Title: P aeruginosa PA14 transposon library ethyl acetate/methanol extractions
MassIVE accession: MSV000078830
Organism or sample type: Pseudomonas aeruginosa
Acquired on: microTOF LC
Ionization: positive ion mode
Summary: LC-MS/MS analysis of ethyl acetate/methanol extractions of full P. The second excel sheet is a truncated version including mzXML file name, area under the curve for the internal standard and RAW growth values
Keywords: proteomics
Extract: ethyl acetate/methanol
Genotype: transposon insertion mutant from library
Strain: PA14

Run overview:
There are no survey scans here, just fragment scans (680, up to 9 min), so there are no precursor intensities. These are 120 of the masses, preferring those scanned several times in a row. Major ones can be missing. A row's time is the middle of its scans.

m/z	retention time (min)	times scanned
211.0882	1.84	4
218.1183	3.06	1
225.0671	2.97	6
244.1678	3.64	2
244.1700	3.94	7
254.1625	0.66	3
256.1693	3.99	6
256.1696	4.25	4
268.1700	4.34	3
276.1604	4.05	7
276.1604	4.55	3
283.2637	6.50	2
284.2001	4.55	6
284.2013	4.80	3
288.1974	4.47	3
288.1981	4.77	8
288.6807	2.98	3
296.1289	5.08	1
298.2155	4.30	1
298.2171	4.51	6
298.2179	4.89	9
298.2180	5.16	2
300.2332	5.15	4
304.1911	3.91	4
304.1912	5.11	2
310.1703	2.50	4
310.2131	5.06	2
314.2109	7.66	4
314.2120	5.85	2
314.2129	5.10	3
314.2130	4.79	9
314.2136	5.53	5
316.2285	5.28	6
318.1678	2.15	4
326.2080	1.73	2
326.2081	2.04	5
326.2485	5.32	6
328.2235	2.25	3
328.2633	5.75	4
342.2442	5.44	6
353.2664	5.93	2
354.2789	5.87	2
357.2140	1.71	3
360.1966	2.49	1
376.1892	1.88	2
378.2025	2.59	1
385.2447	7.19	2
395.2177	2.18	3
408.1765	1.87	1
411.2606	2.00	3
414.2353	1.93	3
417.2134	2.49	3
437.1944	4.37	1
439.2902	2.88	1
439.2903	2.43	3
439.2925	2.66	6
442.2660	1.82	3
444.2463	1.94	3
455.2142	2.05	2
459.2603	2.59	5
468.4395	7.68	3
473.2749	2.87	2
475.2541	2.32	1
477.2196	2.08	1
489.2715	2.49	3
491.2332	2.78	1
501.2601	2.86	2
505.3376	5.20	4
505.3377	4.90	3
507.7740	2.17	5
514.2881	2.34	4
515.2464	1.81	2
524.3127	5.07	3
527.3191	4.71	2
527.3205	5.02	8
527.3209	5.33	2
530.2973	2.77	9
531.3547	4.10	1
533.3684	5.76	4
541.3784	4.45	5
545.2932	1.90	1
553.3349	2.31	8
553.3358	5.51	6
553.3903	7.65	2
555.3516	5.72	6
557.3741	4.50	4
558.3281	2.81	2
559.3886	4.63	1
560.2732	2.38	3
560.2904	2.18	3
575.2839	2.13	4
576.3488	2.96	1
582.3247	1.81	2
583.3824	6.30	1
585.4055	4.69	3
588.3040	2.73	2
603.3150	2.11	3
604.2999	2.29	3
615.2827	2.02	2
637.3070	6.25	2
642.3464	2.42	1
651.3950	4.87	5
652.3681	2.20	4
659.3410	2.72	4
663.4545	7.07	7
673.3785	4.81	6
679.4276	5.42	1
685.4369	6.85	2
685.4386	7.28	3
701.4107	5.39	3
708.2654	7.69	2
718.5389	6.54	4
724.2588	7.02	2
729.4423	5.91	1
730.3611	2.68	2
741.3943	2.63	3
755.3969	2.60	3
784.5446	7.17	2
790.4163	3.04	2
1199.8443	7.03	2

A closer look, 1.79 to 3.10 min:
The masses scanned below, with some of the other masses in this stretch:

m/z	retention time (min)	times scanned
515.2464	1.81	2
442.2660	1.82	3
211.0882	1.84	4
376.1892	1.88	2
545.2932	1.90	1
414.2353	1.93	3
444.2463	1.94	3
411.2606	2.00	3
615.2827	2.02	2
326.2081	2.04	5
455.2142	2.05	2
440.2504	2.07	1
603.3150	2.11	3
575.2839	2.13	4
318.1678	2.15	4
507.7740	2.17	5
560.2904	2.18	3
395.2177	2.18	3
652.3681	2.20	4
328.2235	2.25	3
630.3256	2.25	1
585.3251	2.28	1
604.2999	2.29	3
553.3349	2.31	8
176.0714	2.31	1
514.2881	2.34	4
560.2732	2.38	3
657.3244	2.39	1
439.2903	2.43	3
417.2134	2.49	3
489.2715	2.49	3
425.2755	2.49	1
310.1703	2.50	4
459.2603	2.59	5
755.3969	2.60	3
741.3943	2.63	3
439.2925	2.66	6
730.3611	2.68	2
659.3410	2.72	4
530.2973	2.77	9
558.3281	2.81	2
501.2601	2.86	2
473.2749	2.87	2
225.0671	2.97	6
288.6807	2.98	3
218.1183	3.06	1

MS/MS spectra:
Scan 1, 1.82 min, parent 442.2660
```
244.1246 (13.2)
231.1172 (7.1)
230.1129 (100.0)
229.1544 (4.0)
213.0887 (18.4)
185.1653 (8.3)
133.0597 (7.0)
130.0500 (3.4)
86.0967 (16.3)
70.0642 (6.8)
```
Likely formula C20H35N5O6 ([M+H]+, ion C20H36N5O6+). (p = 0.93).
Structure candidates for C20H35N5O6 [M+H]+, most likely first:
- CCC(C)C(N)C(=O)NC(C(=O)N1CCCC1C(=O)NC(CC(N)=O)C(=O)O)C(C)C (in silico) (0.10)
- CC(C)CC(N)C(=O)NC(C(=O)N1CCCC1C(=O)NC(CC(N)=O)C(=O)O)C(C)C (in silico) (0.07)
- none of these (0.83)
Peak assignments:
- m/z 244.1246 C5H18N5O6+ loss of C15H18
- m/z 230.1129 C9H16N3O4+
- m/z 185.1653 C10H21N2O+
- m/z 133.0597 C4H9N2O3+
- m/z 86.0967 C5H12N+
- m/z 70.0642 C4H8N+

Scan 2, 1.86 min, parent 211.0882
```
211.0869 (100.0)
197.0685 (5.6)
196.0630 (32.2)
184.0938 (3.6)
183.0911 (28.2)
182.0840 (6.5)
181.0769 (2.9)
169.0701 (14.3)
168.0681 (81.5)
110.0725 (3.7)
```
C13H10N2O, seen as [M+H]+; assigned to Pyocyanin, C[n+]1c2ccccc2nc2c([O-])cccc21. (p = 0.90). Likely class: Diazanaphthalenes.
Structure candidates for C13H10N2O [M+H]+, most likely first:
- Pyocyanin, C[n+]1c2ccccc2nc2c([O-])cccc21 (0.90)
- none of these (0.10)
Peak assignments:
- m/z 183.0911 C12H11N2+ loss of CO

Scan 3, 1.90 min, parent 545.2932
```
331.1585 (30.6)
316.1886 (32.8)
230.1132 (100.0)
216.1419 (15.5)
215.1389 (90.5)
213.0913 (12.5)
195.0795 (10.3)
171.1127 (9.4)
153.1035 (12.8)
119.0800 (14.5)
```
Likely formula C23H40N6O9 ([M+H]+, ion C23H41N6O9+). (p = 0.97). Likely class: Carboxylic acids and derivatives.
Structure candidates for C23H40N6O9 [M+H]+, most likely first:
- CC(C)C(NC(=O)C1CCCN1C(=O)C(NC(=O)C(CCC(N)=O)NC(=O)C(N)C(C)O)C(C)O)C(=O)O (in silico) (0.22)
- none of these (0.78)
Peak assignments:
- m/z 230.1132 C9H16N3O4+
- m/z 215.1389 C10H19N2O3+
- m/z 213.0913 C14H13O2+
- m/z 195.0795 C14H11O+
- m/z 171.1127 C8H15N2O2+
- m/z 153.1035 C8H13N2O+

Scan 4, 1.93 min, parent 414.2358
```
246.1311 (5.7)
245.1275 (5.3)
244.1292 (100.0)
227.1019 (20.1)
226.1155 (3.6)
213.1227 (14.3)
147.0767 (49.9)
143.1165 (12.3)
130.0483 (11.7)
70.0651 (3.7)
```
Likely formula C18H31N5O6 ([M+H]+, ion C18H32N5O6+). (p = 0.97). Likely class: Polypeptides.
Structure candidates for C18H31N5O6 [M+H]+, most likely first:
- CCC(C)C(NC(=O)CN)C(=O)N1CCCC1C(=O)NC(CCC(N)=O)C(=O)O (in silico) (0.11)
- CC(C)CC(NC(=O)CN)C(=O)N1CCCC1C(=O)NC(CCC(N)=O)C(=O)O (in silico) (0.05)
- none of these (0.84)
Peak assignments:
- m/z 244.1292 C10H18N3O4+ loss of C8H14N2O2
- m/z 227.1019 C10H15N2O4+ loss of C8H17N3O2
- m/z 213.1227 C10H17N2O3+
- m/z 147.0767 C5H11N2O3+

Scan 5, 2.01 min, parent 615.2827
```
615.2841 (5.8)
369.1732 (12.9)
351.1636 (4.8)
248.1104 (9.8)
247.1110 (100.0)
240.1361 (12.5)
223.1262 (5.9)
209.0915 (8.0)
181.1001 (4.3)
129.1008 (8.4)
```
Likely formula C26H42N6O9S ([M+H]+, ion C26H43N6O9S+). (p = 0.95). Likely class: Polypeptides.
Structure candidates for C26H42N6O9S [M+H]+, most likely first:
- CSCCC(NC(=O)C1CCCN1C(=O)C(CCC(=O)O)NC(=O)C(CCCCN)NC(=O)C1CCC(=O)N1)C(=O)O (in silico) (0.23)
- none of these (0.77)
Peak assignments:
- m/z 615.2841 precursor
- m/z 209.0915 C10H13N2O3+

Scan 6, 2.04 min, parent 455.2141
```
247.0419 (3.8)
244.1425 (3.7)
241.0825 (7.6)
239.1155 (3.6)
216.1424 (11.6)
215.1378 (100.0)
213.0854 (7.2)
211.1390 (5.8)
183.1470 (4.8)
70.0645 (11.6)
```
Likely formula C20H30N4O8 ([M+H]+, ion C20H31N4O8+). (p = 0.91). Likely class: Polypeptides.
Structure candidates for C20H30N4O8 [M+H]+, most likely first:
- CC(C)C(NC(=O)C1CCCN1C(=O)C(CCC(=O)O)NC(=O)C1CCC(=O)N1)C(=O)O (in silico) (0.22)
- none of these (0.78)
Peak assignments:
- m/z 241.0825 C10H13N2O5+
- m/z 215.1378 C10H19N2O3+
- m/z 211.1390 C6H19N4O4+
- m/z 183.1470 C10H19N2O+
- m/z 70.0645 C4H8N+

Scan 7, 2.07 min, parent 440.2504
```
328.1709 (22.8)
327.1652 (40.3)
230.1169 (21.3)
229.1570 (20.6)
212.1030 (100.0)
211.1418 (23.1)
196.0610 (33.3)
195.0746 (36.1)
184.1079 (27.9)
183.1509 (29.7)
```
Likely formula C20H33N5O6 ([M+H]+, ion C20H34N5O6+). (p = 0.94).
Structure candidates for C20H33N5O6 [M+H]+, most likely first:
- CC(C)CC(N)C(=O)N1CCCC1C(=O)NC(CC(N)=O)C(=O)N1CCCC1C(=O)O (in silico) (0.06)
- CCC(C)C(N)C(=O)N1CCCC1C(=O)NC(CC(N)=O)C(=O)N1CCCC1C(=O)O (in silico) (0.04)
- none of these (0.90)
Peak assignments:
- m/z 327.1652 C14H23N4O5+ loss of C6H11NO
- m/z 230.1169 C14H16NO2+
- m/z 212.1030 C9H14N3O3+
- m/z 184.1079 C8H14N3O2+
- m/z 183.1509 C10H19N2O+

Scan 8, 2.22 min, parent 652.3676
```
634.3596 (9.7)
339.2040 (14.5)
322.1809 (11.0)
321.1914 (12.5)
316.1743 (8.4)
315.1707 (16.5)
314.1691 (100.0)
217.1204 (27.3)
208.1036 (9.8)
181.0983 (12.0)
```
Likely formula C30H49N7O9 ([M+H]+, ion C30H50N7O9+). (p = 0.95). Likely class: Polypeptides.
Structure candidates for C30H49N7O9 [M+H]+, most likely first:
- CC(C)CC(NC(=O)C1CCCN1C(=O)C(N)CCC(N)=O)C(=O)N1CCCC1C(=O)N1CCCC1C(=O)NC(C(=O)O)C(C)O (in silico) (0.08)
- CCC(C)C(NC(=O)C1CCCN1C(=O)C(N)CCC(N)=O)C(=O)N1CCCC1C(=O)N1CCCC1C(=O)NC(C(=O)O)C(C)O (in silico) (0.04)
- none of these (0.88)
Peak assignments:
- m/z 634.3596 C30H48N7O8+ loss of H2O
- m/z 208.1036 C5H14N5O4+
- m/z 181.0983 C9H13N2O2+

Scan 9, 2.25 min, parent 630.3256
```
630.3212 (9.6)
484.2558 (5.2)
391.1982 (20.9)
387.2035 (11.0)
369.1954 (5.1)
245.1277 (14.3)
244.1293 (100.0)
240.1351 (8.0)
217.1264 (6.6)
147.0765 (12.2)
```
Likely formula C30H43N7O8 ([M+H]+, ion C30H44N7O8+). (p = 0.97). Likely class: Polypeptides.
Structure candidates for C30H43N7O8 [M+H]+, most likely first:
- NCCCCC(NC(=O)C1CCC(=O)N1)C(=O)NC(Cc1ccccc1)C(=O)N1CCCC1C(=O)NC(CCC(N)=O)C(=O)O (in silico) (0.23)
- none of these (0.77)
Peak assignments:
- m/z 630.3212 precursor
- m/z 245.1277 C14H17N2O2+
- m/z 240.1351 C11H18N3O3+
- m/z 147.0765 C5H11N2O3+

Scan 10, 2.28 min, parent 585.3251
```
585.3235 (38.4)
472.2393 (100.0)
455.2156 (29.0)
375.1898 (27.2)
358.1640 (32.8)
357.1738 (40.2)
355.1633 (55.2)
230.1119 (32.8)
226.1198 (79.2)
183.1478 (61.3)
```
Likely formula C26H44N6O9 ([M+H]+, ion C26H45N6O9+). (p = 0.94).
Structure candidates for C26H44N6O9 [M+H]+, most likely first:
- CC(C)CC(N)C(=O)N1CCCC1C(=O)NC(CCC(N)=O)C(=O)NC(CCC(=O)O)C(=O)NC(C(=O)O)C(C)C (in silico) (0.11)
- CCC(C)C(N)C(=O)N1CCCC1C(=O)NC(CCC(N)=O)C(=O)NC(CCC(=O)O)C(=O)NC(C(=O)O)C(C)C (in silico) (0.06)
- none of these (0.83)
Peak assignments:
- m/z 585.3235 precursor
- m/z 358.1640 C15H24N3O7+
- m/z 355.1633 C15H23N4O6+
- m/z 226.1198 C10H16N3O3+

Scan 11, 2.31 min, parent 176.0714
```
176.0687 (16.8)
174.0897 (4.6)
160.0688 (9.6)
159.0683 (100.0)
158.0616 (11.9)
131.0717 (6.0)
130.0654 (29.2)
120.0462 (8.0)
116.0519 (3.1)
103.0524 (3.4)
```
Likely formula C10H9NO2 ([M+H]+, ion C10H10NO2+). (p = 0.98). Likely class: Quinolines and derivatives.
Structure candidates for C10H9NO2 [M+H]+, most likely first:
- 1-hydroxy-2-methylquinolin-4-one, Cc1cc(=O)c2ccccc2n1O (0.46)
- none of these (0.54)
Peak assignments:
- m/z 176.0687 precursor
- m/z 158.0616 C10H8NO+ loss of H2O
- m/z 130.0654 C9H8N+ loss of CH2O2
- m/z 120.0462 C7H6NO+ loss of C3H4O

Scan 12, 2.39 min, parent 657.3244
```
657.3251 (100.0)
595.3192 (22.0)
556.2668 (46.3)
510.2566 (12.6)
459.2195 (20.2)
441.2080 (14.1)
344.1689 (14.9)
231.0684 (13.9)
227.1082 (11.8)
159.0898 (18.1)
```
The ion is C30H46N6NaO9+. This ion alone may not settle the call. (p = 0.95).
Peak assignments:
- m/z 657.3251 precursor
- m/z 595.3192 C29H44N6NaO6+ loss of CH2O3

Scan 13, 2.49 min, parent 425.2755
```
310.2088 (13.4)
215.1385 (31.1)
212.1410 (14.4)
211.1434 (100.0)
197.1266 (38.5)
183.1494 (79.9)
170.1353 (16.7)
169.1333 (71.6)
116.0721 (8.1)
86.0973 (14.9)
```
Likely formula C21H36N4O5 ([M+H]+, ion C21H37N4O5+). (p = 0.94).
Structure candidates for C21H36N4O5 [M+H]+, most likely first:
- CC(C)CC(N)C(=O)N1CCCC1C(=O)NC(C(=O)N1CCCC1C(=O)O)C(C)C (in silico) (0.14)
- CCC(C)C(N)C(=O)N1CCCC1C(=O)NC(C(=O)N1CCCC1C(=O)O)C(C)C (in silico) (0.04)
- none of these (0.82)
Peak assignments:
- m/z 310.2088 C16H28N3O3+ loss of C5H9NO2
- m/z 215.1385 C10H19N2O3+
- m/z 211.1434 C11H19N2O2+
- m/z 183.1494 C10H19N2O+
- m/z 169.1333 C9H17N2O+
- m/z 116.0721 C5H10NO2+
- m/z 86.0973 C5H12N+

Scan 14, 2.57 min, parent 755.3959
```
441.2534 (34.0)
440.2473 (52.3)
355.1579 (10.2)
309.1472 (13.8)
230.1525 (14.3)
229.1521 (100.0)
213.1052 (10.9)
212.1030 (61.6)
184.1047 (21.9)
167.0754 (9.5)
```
Likely formula C33H54N8O12 ([M+H]+, ion C33H55N8O12+). (p = 0.94).
Peak assignments:
- m/z 212.1030 C9H14N3O3+

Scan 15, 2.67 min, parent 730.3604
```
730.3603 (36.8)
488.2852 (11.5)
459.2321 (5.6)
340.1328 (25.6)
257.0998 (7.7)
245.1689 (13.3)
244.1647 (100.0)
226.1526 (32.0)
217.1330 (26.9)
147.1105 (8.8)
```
Likely formula C35H51N7O8S ([M+H]+, ion C35H52N7O8S+). (p = 0.94). Likely class: Polypeptides.
Structure candidates for C35H51N7O8S [M+H]+, most likely first:
- CSCCC(NC(=O)C1CCC(=O)N1)C(=O)N1CCCC1C(=O)NC(Cc1ccccc1)C(=O)N1CCCC1C(=O)NC(CCCCN)C(=O)O (in silico) (0.22)
- none of these (0.78)
Peak assignments:
- m/z 730.3603 precursor
- m/z 244.1647 C11H22N3O3+
- m/z 217.1330 C13H17N2O+

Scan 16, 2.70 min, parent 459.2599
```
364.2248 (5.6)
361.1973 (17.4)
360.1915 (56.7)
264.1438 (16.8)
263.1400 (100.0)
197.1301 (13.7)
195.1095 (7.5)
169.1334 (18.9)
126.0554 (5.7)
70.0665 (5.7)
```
Likely formula C24H34N4O5 ([M+H]+, ion C24H35N4O5+). (p = 0.96). Likely class: Polypeptides.
Structure candidates for C24H34N4O5 [M+H]+, most likely first:
- CC(C)C(N)C(=O)N1CCCC1C(=O)N1CCCC1C(=O)NC(Cc1ccccc1)C(=O)O (in silico) (0.23)
- none of these (0.77)
Peak assignments:
- m/z 364.2248 C19H30N3O4+ loss of C5H5NO
- m/z 360.1915 C19H26N3O4+ loss of C5H9NO
- m/z 195.1095 C5H15N4O4+
- m/z 169.1334 C9H17N2O+
- m/z 126.0554 C6H8NO2+
- m/z 70.0665 C4H8N+

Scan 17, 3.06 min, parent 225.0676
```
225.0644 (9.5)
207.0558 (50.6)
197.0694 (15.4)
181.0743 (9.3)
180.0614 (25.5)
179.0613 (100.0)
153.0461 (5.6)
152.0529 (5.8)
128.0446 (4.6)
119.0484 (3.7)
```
C13H8N2O2, seen as [M+H]+; assigned to phenazine-1-carboxylic acid, O=C(O)c1cccc2nc3ccccc3nc12. (p = 0.94). Likely class: Diazanaphthalenes.
Structure candidates for C13H8N2O2 [M+H]+, most likely first:
- phenazine-1-carboxylic acid, O=C(O)c1cccc2nc3ccccc3nc12 (0.94)
- none of these (0.06)
Peak assignments:
- m/z 225.0644 precursor
- m/z 207.0558 C13H7N2O+ loss of H2O
- m/z 197.0694 C12H9N2O+ loss of CO
- m/z 181.0743 C12H9N2+ loss of CO2
- m/z 179.0613 C12H7N2+ loss of CH2O2

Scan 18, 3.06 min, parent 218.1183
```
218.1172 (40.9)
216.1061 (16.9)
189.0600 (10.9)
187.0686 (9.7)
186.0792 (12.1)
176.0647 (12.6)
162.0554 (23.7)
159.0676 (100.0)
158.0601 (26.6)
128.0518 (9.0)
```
The ion is C13H16NO2+. (p = 0.91).
Structure candidates for C13H15NO2 [M+H]+, most likely first:
- 5-(propoxymethyl)quinolin-8-ol, CCCOCc1ccc(O)c2ncccc12 (0.11)
- 5-(2-hydroxypropylamino)naphthalen-1-ol, CC(O)CNc1cccc2c(O)cccc12 (0.03)
- none of these (0.86)
Peak assignments:
- m/z 218.1172 precursor
- m/z 162.0554 C9H8NO2+ loss of C4H8
- m/z 158.0601 C10H8NO+ loss of C3H8O

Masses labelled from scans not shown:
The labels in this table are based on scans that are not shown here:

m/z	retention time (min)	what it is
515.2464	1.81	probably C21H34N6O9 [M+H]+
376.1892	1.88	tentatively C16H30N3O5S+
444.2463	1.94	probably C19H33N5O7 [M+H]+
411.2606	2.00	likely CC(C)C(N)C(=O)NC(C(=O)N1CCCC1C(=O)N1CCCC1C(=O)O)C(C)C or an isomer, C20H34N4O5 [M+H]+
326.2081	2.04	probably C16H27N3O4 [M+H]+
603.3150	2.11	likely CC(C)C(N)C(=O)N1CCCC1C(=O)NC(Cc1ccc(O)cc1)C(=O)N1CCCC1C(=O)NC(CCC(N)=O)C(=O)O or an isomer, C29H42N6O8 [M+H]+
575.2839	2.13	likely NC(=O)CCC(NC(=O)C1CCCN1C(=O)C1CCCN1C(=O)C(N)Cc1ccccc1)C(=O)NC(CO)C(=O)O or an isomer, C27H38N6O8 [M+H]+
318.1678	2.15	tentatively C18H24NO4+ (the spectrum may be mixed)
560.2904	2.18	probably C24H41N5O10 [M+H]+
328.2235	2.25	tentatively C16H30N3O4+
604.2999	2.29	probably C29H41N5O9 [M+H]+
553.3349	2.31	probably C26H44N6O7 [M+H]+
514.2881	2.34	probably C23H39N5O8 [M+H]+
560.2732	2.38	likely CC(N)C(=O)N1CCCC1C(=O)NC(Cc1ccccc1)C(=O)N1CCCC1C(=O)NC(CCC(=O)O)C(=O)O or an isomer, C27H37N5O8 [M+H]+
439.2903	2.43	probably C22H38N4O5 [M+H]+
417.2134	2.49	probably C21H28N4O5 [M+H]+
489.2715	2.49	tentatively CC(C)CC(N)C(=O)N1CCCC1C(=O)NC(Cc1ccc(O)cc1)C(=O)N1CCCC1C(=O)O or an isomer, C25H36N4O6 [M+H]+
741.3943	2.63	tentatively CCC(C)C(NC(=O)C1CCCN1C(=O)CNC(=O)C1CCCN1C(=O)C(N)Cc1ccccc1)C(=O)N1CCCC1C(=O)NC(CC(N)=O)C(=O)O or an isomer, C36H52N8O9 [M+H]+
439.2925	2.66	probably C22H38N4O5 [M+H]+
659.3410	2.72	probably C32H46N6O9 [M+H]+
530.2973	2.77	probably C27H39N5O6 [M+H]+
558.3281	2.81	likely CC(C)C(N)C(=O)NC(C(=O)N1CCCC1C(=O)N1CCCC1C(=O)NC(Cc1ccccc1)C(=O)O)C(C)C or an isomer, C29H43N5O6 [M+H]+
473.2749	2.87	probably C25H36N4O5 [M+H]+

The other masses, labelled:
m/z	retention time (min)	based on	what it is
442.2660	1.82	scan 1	probably C20H35N5O6 [M+H]+
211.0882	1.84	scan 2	Pyocyanin, C13H10N2O [M+H]+
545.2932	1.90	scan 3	probably C23H40N6O9 [M+H]+
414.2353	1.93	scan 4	probably C18H31N5O6 [M+H]+
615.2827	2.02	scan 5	probably C26H42N6O9S [M+H]+
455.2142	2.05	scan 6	probably C20H30N4O8 [M+H]+
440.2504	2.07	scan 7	probably C20H33N5O6 [M+H]+
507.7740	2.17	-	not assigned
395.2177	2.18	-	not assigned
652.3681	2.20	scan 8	probably C30H49N7O9 [M+H]+
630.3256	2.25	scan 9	probably C30H43N7O8 [M+H]+
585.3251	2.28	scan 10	probably C26H44N6O9 [M+H]+
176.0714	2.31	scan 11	probably C10H9NO2 [M+H]+
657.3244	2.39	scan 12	probably C30H46N6NaO9+
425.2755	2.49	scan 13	probably C21H36N4O5 [M+H]+
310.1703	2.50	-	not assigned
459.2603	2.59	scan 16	probably C24H34N4O5 [M+H]+
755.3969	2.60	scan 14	probably C33H54N8O12 [M+H]+
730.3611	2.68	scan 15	probably C35H51N7O8S [M+H]+
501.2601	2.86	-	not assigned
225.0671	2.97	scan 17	phenazine-1-carboxylic acid, C13H8N2O2 [M+H]+
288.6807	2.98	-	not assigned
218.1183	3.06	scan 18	C13H16NO2+